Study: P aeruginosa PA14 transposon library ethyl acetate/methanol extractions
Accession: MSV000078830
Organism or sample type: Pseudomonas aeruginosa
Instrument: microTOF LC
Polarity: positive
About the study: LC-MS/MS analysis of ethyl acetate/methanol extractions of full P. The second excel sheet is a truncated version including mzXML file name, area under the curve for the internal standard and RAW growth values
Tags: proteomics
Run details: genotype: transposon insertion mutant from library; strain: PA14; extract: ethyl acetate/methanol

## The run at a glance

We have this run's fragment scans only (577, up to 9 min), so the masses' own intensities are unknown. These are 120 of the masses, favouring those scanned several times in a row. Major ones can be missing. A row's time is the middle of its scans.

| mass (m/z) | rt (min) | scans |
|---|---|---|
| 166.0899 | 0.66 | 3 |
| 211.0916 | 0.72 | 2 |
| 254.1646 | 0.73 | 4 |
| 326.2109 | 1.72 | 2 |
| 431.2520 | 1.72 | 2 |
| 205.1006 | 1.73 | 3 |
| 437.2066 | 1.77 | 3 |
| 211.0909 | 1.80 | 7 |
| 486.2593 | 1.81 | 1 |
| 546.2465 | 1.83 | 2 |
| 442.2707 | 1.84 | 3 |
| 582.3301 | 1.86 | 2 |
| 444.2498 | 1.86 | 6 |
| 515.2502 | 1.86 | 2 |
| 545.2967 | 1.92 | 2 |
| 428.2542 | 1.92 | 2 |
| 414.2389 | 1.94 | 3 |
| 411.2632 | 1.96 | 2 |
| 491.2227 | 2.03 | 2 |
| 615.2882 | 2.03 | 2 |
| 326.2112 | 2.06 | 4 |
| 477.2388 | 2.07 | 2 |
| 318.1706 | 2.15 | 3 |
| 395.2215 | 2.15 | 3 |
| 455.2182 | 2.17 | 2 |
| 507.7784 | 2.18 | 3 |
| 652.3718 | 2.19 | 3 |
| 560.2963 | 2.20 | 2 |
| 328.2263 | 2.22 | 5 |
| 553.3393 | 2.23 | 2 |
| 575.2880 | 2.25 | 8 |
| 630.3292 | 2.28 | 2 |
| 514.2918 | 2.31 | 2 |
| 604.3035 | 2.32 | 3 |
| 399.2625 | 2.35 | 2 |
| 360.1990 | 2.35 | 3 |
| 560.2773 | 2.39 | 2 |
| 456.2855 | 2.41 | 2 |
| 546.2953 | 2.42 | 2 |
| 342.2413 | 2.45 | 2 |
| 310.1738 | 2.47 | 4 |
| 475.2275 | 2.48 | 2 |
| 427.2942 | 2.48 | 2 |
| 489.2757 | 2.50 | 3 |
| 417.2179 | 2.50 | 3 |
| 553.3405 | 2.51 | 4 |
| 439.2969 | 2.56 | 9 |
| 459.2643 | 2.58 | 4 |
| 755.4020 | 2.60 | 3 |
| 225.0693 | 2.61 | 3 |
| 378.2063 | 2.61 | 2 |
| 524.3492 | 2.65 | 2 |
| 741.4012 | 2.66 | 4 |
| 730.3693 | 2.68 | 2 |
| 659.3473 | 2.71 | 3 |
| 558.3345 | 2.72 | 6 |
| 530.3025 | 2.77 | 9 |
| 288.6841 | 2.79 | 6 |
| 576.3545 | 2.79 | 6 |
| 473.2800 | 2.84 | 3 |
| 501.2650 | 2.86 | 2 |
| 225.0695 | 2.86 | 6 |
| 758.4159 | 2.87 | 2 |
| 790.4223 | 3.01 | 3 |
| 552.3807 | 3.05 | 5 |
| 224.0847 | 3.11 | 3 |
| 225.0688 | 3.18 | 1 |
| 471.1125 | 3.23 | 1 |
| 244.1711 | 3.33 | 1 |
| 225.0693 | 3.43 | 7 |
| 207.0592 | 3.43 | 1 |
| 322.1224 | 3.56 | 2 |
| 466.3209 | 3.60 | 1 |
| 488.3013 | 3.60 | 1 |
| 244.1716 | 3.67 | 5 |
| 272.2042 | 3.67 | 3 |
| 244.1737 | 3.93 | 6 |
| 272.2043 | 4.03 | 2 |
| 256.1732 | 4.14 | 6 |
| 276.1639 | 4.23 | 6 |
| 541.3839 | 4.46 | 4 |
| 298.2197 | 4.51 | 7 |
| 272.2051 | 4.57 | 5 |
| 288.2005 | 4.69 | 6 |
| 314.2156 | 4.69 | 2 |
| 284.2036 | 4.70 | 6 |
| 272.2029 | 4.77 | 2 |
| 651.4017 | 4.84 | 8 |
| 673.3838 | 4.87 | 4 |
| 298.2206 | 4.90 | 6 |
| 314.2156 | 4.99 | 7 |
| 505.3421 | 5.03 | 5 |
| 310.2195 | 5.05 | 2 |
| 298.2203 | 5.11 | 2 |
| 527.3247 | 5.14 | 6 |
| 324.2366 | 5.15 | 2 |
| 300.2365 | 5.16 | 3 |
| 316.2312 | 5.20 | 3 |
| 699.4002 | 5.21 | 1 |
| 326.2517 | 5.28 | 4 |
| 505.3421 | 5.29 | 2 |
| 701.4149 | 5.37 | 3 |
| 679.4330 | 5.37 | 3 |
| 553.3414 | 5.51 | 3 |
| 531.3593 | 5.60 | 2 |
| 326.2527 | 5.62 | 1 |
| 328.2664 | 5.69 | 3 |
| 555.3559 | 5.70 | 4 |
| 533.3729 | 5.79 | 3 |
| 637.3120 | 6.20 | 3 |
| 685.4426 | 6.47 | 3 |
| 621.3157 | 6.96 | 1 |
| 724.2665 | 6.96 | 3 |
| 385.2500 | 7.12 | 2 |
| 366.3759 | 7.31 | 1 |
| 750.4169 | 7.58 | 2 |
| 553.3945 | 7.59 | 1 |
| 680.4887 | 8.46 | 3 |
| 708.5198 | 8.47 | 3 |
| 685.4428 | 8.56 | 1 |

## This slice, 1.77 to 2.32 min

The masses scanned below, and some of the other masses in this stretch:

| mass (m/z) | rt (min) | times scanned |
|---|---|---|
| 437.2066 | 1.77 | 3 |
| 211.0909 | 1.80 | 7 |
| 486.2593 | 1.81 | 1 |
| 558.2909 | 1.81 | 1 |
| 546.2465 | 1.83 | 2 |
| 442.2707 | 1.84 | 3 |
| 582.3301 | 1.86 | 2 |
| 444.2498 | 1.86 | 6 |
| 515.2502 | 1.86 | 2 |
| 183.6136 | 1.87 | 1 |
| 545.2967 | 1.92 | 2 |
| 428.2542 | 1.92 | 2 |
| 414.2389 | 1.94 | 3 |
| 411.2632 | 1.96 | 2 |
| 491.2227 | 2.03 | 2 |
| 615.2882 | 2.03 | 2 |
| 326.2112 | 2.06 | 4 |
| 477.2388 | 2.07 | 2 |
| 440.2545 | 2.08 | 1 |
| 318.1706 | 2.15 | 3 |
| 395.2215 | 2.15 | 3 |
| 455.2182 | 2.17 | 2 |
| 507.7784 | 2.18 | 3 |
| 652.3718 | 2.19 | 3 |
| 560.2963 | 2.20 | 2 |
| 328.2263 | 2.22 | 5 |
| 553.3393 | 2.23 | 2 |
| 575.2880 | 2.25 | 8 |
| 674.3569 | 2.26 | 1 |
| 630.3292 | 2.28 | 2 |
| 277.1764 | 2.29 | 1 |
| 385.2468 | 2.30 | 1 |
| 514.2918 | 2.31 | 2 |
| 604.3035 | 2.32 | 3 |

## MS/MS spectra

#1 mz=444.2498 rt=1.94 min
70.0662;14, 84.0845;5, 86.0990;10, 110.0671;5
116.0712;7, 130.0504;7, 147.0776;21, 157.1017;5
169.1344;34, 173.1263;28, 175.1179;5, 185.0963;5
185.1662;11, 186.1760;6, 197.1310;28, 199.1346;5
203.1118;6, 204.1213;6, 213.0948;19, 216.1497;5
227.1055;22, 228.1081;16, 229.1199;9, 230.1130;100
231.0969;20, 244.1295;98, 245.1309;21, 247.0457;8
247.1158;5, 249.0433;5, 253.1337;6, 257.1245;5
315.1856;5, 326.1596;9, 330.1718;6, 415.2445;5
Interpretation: C19H34N5O7+; most likely C19H33N5O7 as [M+H]+. No structure assigned. This scan alone may not settle the call. Confidence 0.78.
Annotated peaks: 315.1856 C10H27N4O7+; 257.1245 C10H17N4O4+; 253.1337 C16H17N2O+; 247.1158 C11H19O6+; 244.1295 C10H18N3O4+; 231.0969 C9H15N2O5+; 230.1130 C9H16N3O4+; 227.1055 C15H15O2+; 216.1497 C13H18N3+; 203.1118 C7H15N4O3+; 197.1310 C15H17+; 185.1662 C10H21N2O+; 185.0963 C13H13O+; 175.1179 C6H15N4O2+; 169.1344 C9H17N2O+; 157.1017 C12H13+; 147.0776 C5H11N2O3+; 130.0504 C5H8NO3+; 116.0712 C5H10NO2+; 70.0662 C4H8N+
Possible structures for C19H33N5O7 [M+H]+ (probability): CC(C)C(NC(=O)C1CCCN1C(=O)C(NC(=O)C(N)CCC(N)=O)C(C)O)C(=O)O (in silico) (0.10); other (0.90)

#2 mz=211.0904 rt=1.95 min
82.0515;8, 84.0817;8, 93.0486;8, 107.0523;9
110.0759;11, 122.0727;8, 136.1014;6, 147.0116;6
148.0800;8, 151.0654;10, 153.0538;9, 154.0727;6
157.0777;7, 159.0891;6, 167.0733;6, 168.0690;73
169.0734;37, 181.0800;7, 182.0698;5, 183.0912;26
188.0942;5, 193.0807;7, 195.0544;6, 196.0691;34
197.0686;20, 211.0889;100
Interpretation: Composition C10H15N2OS+; not identified further. This ion alone may not settle the call. Some main peaks are unassigned, so the spectrum may be mixed.

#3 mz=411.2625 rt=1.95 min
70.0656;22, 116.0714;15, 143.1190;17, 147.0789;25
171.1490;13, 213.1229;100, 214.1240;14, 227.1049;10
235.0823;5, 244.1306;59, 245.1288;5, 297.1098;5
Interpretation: Tentatively CC(C)C(N)C(=O)NC(C(=O)N1CCCC1C(=O)N1CCCC1C(=O)O)C(C)C or a related isomer (C20H34N4O5, [M+H]+). Confidence 0.68.
Annotated peaks: 244.1306 C10H18N3O4+; 227.1049 C10H15N2O4+; 213.1229 C10H17N2O3+; 171.1490 C9H19N2O+; 143.1190 C7H15N2O+; 116.0714 C5H10NO2+; 70.0656 C4H8N+

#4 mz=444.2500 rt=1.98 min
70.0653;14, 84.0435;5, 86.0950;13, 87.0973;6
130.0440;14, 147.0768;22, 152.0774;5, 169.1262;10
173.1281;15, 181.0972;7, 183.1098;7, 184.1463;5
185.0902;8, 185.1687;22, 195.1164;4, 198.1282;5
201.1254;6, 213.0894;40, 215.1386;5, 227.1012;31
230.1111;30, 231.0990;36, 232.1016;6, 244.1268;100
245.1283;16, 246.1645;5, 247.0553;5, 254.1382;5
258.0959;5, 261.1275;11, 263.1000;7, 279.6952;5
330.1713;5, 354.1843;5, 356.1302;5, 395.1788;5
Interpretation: C19H34N5O7+; most likely C19H33N5O7 as [M+H]+. No structure assigned. This scan alone may not settle the call. Confidence 0.85.
Annotated peaks: 263.1000 C8H15N4O6+; 258.0959 C11H16NO6+; 254.1382 C13H20NO4+; 247.0553 C8H11N2O7+; 215.1386 C10H19N2O3+; 198.1282 C14H16N+; 195.1164 C15H15+; 183.1098 C4H15N4O4+; 181.0972 C9H13N2O2+; 173.1281 C8H17N2O2+; 147.0768 C5H11N2O3+; 86.0950 C5H12N+; 84.0435 C4H6NO+; 70.0653 C4H8N+
Possible structures for C19H33N5O7 [M+H]+ (probability): CC(C)C(NC(=O)C(N)C(C)O)C(=O)N1CCCC1C(=O)NC(CCC(N)=O)C(=O)O (in silico) (0.06); CCC(C)C(NC(=O)C(N)CO)C(=O)N1CCCC1C(=O)NC(CCC(N)=O)C(=O)O (in silico) (0.04); other (0.90)

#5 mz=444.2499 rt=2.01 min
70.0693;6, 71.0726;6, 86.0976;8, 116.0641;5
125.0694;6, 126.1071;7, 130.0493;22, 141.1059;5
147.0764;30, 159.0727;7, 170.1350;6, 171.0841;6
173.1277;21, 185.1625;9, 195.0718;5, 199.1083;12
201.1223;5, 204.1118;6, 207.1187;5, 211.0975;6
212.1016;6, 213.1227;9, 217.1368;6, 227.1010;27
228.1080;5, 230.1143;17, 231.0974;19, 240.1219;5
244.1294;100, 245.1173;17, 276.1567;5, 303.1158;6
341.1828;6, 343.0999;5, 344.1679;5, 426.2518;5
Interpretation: C19H34N5O7+; most likely C19H33N5O7 as [M+H]+. No structure assigned. This scan alone may not settle the call. Confidence 0.88.
Annotated peaks: 341.1828 C15H25N4O5+; 303.1158 C12H19N2O7+; 244.1294 C10H18N3O4+; 231.0974 C9H15N2O5+; 230.1143 C9H16N3O4+; 213.1227 C10H17N2O3+; 212.1016 C9H14N3O3+; 207.1187 C16H15+; 204.1118 C11H14N3O+; 201.1223 C9H17N2O3+; 199.1083 C9H15N2O3+; 195.0718 C4H11N4O5+; 173.1277 C8H17N2O2+; 147.0764 C5H11N2O3+; 130.0493 C5H8NO3+; 86.0976 C5H12N+
Possible structures for C19H33N5O7 [M+H]+ (probability): CC(C)C(NC(=O)C(N)C(C)O)C(=O)N1CCCC1C(=O)NC(CCC(N)=O)C(=O)O (in silico) (0.06); CCC(C)C(NC(=O)C(N)CO)C(=O)N1CCCC1C(=O)NC(CCC(N)=O)C(=O)O (in silico) (0.04); other (0.90)

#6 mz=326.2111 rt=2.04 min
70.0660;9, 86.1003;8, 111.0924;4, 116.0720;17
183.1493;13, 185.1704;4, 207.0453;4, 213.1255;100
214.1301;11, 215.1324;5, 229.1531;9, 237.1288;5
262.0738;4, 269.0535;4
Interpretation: Best ion formula, uncertain: C16H28N3O4+. This scan alone may not settle the call. Confidence 0.70.
Annotated peaks: 229.1531 C11H21N2O3+ (C5H7NO lost); 183.1493 C10H19N2O+; 116.0720 C5H10NO2+; 111.0924 C6H11N2+; 70.0660 C4H8N+
Possible structures for C16H27N3O4 [M+H]+ (probability): Ile-Pro-Pro, CCC(C)C(N)C(=O)N1CCCC1C(=O)N1CCCC1C(=O)O (0.21); Leu-Pro-Pro, CC(C)CC(N)C(=O)N1CCCC1C(=O)N1CCCC1C(=O)O (0.17); other (0.62)

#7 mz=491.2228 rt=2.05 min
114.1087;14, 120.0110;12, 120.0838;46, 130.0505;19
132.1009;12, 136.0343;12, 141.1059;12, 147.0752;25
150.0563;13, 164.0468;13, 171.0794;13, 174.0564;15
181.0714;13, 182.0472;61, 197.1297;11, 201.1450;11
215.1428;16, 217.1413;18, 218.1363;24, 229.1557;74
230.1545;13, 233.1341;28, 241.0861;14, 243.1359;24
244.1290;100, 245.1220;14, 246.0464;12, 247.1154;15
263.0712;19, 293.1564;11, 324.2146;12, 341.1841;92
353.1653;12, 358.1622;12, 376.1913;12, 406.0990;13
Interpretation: C20H35N4O8S+; most likely C20H34N4O8S as [M+H]+. No structure assigned. This scan alone may not settle the call. Confidence 0.91.
Annotated peaks: 376.1913 C16H30N3O5S+; 244.1290 C10H18N3O4+; 229.1557 C11H21N2O3+; 215.1428 C15H19O+; 197.1297 C10H17N2O2+; 182.0472 C5H12NO4S+; 171.0794 C12H11O+; 150.0563 C8H8NO2+; 147.0752 C5H11N2O3+; 132.1009 C6H14NO2+; 130.0505 C5H8NO3+; 120.0838 C5H14NS+; 120.0110 C3H6NO2S+

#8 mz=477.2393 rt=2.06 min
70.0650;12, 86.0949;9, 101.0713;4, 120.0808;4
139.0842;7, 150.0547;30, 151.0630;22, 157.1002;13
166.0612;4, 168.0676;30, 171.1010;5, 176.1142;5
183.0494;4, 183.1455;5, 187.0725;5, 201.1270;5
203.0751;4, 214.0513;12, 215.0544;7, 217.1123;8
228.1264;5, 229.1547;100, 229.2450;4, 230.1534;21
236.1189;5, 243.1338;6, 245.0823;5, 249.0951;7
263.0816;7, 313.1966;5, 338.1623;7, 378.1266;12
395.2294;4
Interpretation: C20H37N4O7S+; most likely C20H36N4O7S as [M+H]+. No structure assigned. Confidence 0.81.
Annotated peaks: 263.0816 C8H15N4O4S+; 243.1338 C11H19N2O4+; 230.1534 C15H20NO+; 229.1547 C11H21N2O3+; 217.1123 C8H17N4OS+; 201.1270 C14H17O+; 187.0725 C7H11N2O4+; 171.1010 C9H15O3+; 166.0612 C7H8N3O2+; 157.1002 C12H13+; 150.0547 C8H8NO2+; 120.0808 C8H10N+; 101.0713 C4H9N2O+; 86.0949 C5H12N+; 70.0650 C4H8N+

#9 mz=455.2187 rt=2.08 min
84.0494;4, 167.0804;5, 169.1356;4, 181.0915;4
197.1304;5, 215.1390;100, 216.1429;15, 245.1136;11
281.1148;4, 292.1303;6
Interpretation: C20H31N4O8+; most likely C20H30N4O8 as [M+H]+. No structure assigned. This scan alone may not settle the call. Confidence 0.79.
Annotated peaks: 245.1136 C10H17N2O5+; 215.1390 C10H19N2O3+; 181.0915 C4H13N4O4+; 167.0804 C8H11N2O2+
Possible structures for C20H30N4O8 [M+H]+ (probability): CC(C)C(NC(=O)C1CCCN1C(=O)C(CCC(=O)O)NC(=O)C1CCC(=O)N1)C(=O)O (in silico) (0.13); other (0.87)

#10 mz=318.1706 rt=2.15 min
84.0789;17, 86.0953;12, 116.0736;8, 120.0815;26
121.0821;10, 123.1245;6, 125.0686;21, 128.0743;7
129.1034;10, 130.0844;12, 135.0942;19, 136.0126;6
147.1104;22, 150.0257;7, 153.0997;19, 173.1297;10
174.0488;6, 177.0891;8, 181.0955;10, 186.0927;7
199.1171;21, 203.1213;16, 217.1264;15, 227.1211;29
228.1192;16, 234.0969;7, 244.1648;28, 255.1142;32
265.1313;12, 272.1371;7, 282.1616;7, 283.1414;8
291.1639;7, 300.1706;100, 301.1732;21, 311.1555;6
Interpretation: Best ion formula, uncertain: C18H24NO4+. This scan alone may not settle the call. Some main peaks are unassigned, so the spectrum may be mixed.

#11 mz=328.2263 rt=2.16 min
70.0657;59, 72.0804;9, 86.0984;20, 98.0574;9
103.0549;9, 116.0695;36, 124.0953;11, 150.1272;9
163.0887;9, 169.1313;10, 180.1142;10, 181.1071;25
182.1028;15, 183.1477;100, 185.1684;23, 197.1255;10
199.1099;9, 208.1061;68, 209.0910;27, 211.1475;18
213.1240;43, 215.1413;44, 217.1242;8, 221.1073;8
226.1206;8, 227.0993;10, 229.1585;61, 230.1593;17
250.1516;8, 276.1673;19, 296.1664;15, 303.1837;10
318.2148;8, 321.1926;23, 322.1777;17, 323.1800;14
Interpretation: Best ion formula, uncertain: C16H30N3O4+. Confidence 0.63.
Annotated peaks: 226.1206 C10H16N3O3+; 217.1242 C14H17O2+; 213.1240 C10H17N2O3+; 183.1477 C10H19N2O+; 180.1142 C9H14N3O+; 150.1272 C10H16N+; 116.0695 C5H10NO2+; 103.0549 C8H7+; 72.0804 C4H10N+; 70.0657 C4H8N+
Possible structures for C16H29N3O4 [M+H]+ (probability): Ile-Pro-Val, CCC(C)C(N)C(=O)N1CCCC1C(=O)NC(C(=O)O)C(C)C (0.14); CCC(C)C(NC(=O)C1CCCN1C(=O)C(N)C(C)C)C(=O)O (0.10); Diprotin B, CC(C)CC(NC(=O)C1CCCN1C(=O)C(N)C(C)C)C(=O)O (0.06); other (0.70)

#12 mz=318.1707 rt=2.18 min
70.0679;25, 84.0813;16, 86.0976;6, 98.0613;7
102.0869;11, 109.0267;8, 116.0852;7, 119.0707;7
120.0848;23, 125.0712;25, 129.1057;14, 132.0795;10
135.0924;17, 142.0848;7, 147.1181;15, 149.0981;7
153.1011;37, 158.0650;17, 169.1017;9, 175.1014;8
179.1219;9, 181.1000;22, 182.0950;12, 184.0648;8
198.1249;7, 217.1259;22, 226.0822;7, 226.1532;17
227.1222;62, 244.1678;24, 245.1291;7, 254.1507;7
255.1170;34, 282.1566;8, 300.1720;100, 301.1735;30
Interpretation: Best ion formula, uncertain: C18H24NO4+. This scan alone may not settle the call. Some main peaks are unassigned, so the spectrum may be mixed.

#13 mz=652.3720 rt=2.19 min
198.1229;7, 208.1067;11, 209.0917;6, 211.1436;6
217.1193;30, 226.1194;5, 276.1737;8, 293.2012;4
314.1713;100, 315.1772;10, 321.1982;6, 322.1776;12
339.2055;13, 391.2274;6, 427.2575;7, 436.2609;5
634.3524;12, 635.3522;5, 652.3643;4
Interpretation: C30H50N7O9+; most likely C30H49N7O9 as [M+H]+. No structure assigned. Confidence 0.88.
Annotated peaks: 652.3643 precursor; 634.3524 C30H48N7O8+ (H2O lost); 391.2274 C15H31N6O6+; 293.2012 C20H25N2+; 226.1194 C10H16N3O3+; 211.1436 C11H19N2O2+; 209.0917 C10H13N2O3+; 208.1067 C10H14N3O2+; 198.1229 C9H16N3O2+
Possible structures for C30H49N7O9 [M+H]+ (probability): CC(C)CC(NC(=O)C1CCCN1C(=O)C(N)CCC(N)=O)C(=O)N1CCCC1C(=O)N1CCCC1C(=O)NC(C(=O)O)C(C)O (in silico) (0.13); other (0.87)

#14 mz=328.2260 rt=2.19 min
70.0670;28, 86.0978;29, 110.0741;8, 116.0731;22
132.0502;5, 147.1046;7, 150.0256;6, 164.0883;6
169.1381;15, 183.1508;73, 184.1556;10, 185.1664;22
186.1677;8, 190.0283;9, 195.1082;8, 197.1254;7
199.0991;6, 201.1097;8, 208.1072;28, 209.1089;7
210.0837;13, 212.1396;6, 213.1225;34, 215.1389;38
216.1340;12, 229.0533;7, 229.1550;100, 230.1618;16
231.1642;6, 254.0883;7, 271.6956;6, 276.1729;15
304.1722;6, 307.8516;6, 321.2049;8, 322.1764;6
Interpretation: Best ion formula, uncertain: C16H30N3O4+. Confidence 0.56.
Annotated peaks: 276.1729 C15H22N3O2+; 229.1550 C11H21N2O3+ (C5H9NO lost); 216.1340 C9H18N3O3+; 215.1389 C10H19N2O3+; 213.1225 C10H17N2O3+; 212.1396 C10H18N3O2+; 185.1664 C10H21N2O+; 183.1508 C10H19N2O+; 86.0978 C5H12N+; 70.0670 C4H8N+
Possible structures for C16H29N3O4 [M+H]+ (probability): CCC(C)C(NC(=O)C1CCCN1C(=O)C(N)C(C)C)C(=O)O (0.14); Diprotin B, CC(C)CC(NC(=O)C1CCCN1C(=O)C(N)C(C)C)C(=O)O (0.10); Ile-Pro-Val, CCC(C)C(N)C(=O)N1CCCC1C(=O)NC(C(=O)O)C(C)C (0.07); Leu-Pro-Val, CC(C)CC(N)C(=O)N1CCCC1C(=O)NC(C(=O)O)C(C)C (0.03); other (0.66)

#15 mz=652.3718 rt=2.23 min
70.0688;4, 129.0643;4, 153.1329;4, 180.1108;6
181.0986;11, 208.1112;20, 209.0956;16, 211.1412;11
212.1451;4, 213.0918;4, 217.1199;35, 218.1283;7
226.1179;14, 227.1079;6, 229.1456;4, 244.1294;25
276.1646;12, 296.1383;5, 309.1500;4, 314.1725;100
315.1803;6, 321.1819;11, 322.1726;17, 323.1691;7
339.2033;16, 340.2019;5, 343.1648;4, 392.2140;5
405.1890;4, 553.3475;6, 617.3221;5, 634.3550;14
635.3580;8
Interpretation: C30H50N7O9+; most likely C30H49N7O9 as [M+H]+. No structure assigned. Confidence 0.85.
Annotated peaks: 634.3550 C30H48N7O8+ (H2O lost); 617.3221 C30H45N6O8+ (H2O + NH3 lost); 276.1646 C10H22N5O4+; 226.1179 C10H16N3O3+; 218.1283 C12H16N3O+; 211.1412 C6H19N4O4+; 209.0956 C15H13O+; 208.1112 C15H14N+; 181.0986 C9H13N2O2+
Possible structures for C30H49N7O9 [M+H]+ (probability): CC(C)CC(NC(=O)C1CCCN1C(=O)C(N)CCC(N)=O)C(=O)N1CCCC1C(=O)N1CCCC1C(=O)NC(C(=O)O)C(C)O (in silico) (0.13); other (0.87)

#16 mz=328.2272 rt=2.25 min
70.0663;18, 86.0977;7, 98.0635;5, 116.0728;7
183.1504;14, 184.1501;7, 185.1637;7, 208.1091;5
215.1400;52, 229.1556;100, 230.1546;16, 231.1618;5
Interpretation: Tentatively Ile-Pro-Val, CCC(C)C(N)C(=O)N1CCCC1C(=O)NC(C(=O)O)C(C)C or a related isomer (C16H29N3O4, [M+H]+). Confidence 0.52.
Annotated peaks: 230.1546 C15H20NO+; 229.1556 C11H21N2O3+ (C5H9NO lost); 215.1400 C10H19N2O3+; 185.1637 C10H21N2O+; 183.1504 C10H19N2O+; 86.0977 C5H12N+; 70.0663 C4H8N+

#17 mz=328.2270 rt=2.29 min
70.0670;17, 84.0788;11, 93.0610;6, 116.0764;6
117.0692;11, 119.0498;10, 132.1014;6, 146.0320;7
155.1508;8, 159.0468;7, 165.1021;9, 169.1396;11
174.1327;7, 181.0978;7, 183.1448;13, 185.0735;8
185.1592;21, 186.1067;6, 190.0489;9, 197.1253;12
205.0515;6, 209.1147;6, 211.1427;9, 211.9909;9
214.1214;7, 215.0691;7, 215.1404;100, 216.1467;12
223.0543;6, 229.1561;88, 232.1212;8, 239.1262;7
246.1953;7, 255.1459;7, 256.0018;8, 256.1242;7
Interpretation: C16H30N3O4+; most likely C16H29N3O4 as [M+H]+. No structure assigned. This scan alone may not settle the call. Confidence 0.72.
Annotated peaks: 246.1953 C15H24N3+; 239.1262 C13H19O4+ (C3H11N3 lost); 229.1561 C11H21N2O3+ (C5H9NO lost); 215.1404 C10H19N2O3+; 214.1214 C14H16NO+; 211.1427 C11H19N2O2+; 181.0978 C9H13N2O2+; 165.1021 C9H13N2O+; 132.1014 C6H14NO2+; 119.0498 C8H7O+; 117.0692 C9H9+; 70.0670 C4H8N+
Possible structures for C16H29N3O4 [M+H]+ (probability): Ile-Pro-Val, CCC(C)C(N)C(=O)N1CCCC1C(=O)NC(C(=O)O)C(C)C (0.17); CCC(C)C(NC(=O)C1CCCN1C(=O)C(N)C(C)C)C(=O)O (0.06); Leu-Pro-Val, CC(C)CC(N)C(=O)N1CCCC1C(=O)NC(C(=O)O)C(C)C (0.04); other (0.73)

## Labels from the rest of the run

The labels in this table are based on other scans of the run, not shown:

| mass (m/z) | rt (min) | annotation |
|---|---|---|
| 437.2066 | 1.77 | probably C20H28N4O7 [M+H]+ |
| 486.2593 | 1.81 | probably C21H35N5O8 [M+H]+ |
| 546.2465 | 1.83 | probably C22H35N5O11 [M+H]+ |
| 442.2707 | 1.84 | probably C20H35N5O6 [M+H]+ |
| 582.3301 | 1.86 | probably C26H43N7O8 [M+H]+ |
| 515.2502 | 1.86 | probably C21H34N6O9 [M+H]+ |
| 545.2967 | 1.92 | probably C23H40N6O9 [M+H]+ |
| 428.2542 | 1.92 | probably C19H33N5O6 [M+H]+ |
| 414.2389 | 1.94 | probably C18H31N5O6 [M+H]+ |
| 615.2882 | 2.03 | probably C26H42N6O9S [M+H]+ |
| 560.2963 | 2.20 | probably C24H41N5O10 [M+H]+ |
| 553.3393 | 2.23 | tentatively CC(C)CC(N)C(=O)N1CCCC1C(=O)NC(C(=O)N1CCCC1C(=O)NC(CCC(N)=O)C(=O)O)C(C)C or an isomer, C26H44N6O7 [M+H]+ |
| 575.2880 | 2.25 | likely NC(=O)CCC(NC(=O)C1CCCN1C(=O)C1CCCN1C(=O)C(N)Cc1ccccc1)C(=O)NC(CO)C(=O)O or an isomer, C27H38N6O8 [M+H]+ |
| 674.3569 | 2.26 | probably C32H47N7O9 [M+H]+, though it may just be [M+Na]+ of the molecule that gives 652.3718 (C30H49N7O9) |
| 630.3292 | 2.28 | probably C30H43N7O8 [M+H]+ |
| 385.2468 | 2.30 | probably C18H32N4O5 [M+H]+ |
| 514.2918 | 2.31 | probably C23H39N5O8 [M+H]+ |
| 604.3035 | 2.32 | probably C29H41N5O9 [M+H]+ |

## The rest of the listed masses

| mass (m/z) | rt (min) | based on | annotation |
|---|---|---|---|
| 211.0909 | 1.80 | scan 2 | probably C10H15N2OS+ (the spectrum may be mixed) |
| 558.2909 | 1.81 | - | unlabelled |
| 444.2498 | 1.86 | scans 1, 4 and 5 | probably C19H33N5O7 [M+H]+ |
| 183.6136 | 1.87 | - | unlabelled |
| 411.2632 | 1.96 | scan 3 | tentatively CC(C)C(N)C(=O)NC(C(=O)N1CCCC1C(=O)N1CCCC1C(=O)O)C(C)C or an isomer, C20H34N4O5 [M+H]+ |
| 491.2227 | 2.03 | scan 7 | probably C20H34N4O8S [M+H]+ |
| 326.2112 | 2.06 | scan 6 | tentatively C16H28N3O4+ |
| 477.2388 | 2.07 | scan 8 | probably C20H36N4O7S [M+H]+ |
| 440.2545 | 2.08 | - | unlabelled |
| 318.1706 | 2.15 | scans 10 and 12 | tentatively C18H24NO4+ (the spectrum may be mixed) |
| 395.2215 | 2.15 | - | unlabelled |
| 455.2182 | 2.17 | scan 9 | probably C20H30N4O8 [M+H]+ |
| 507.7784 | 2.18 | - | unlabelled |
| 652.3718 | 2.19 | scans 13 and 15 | probably C30H49N7O9 [M+H]+ |
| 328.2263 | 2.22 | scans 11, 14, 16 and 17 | tentatively Ile-Pro-Val or an isomer, C16H29N3O4 [M+H]+ |
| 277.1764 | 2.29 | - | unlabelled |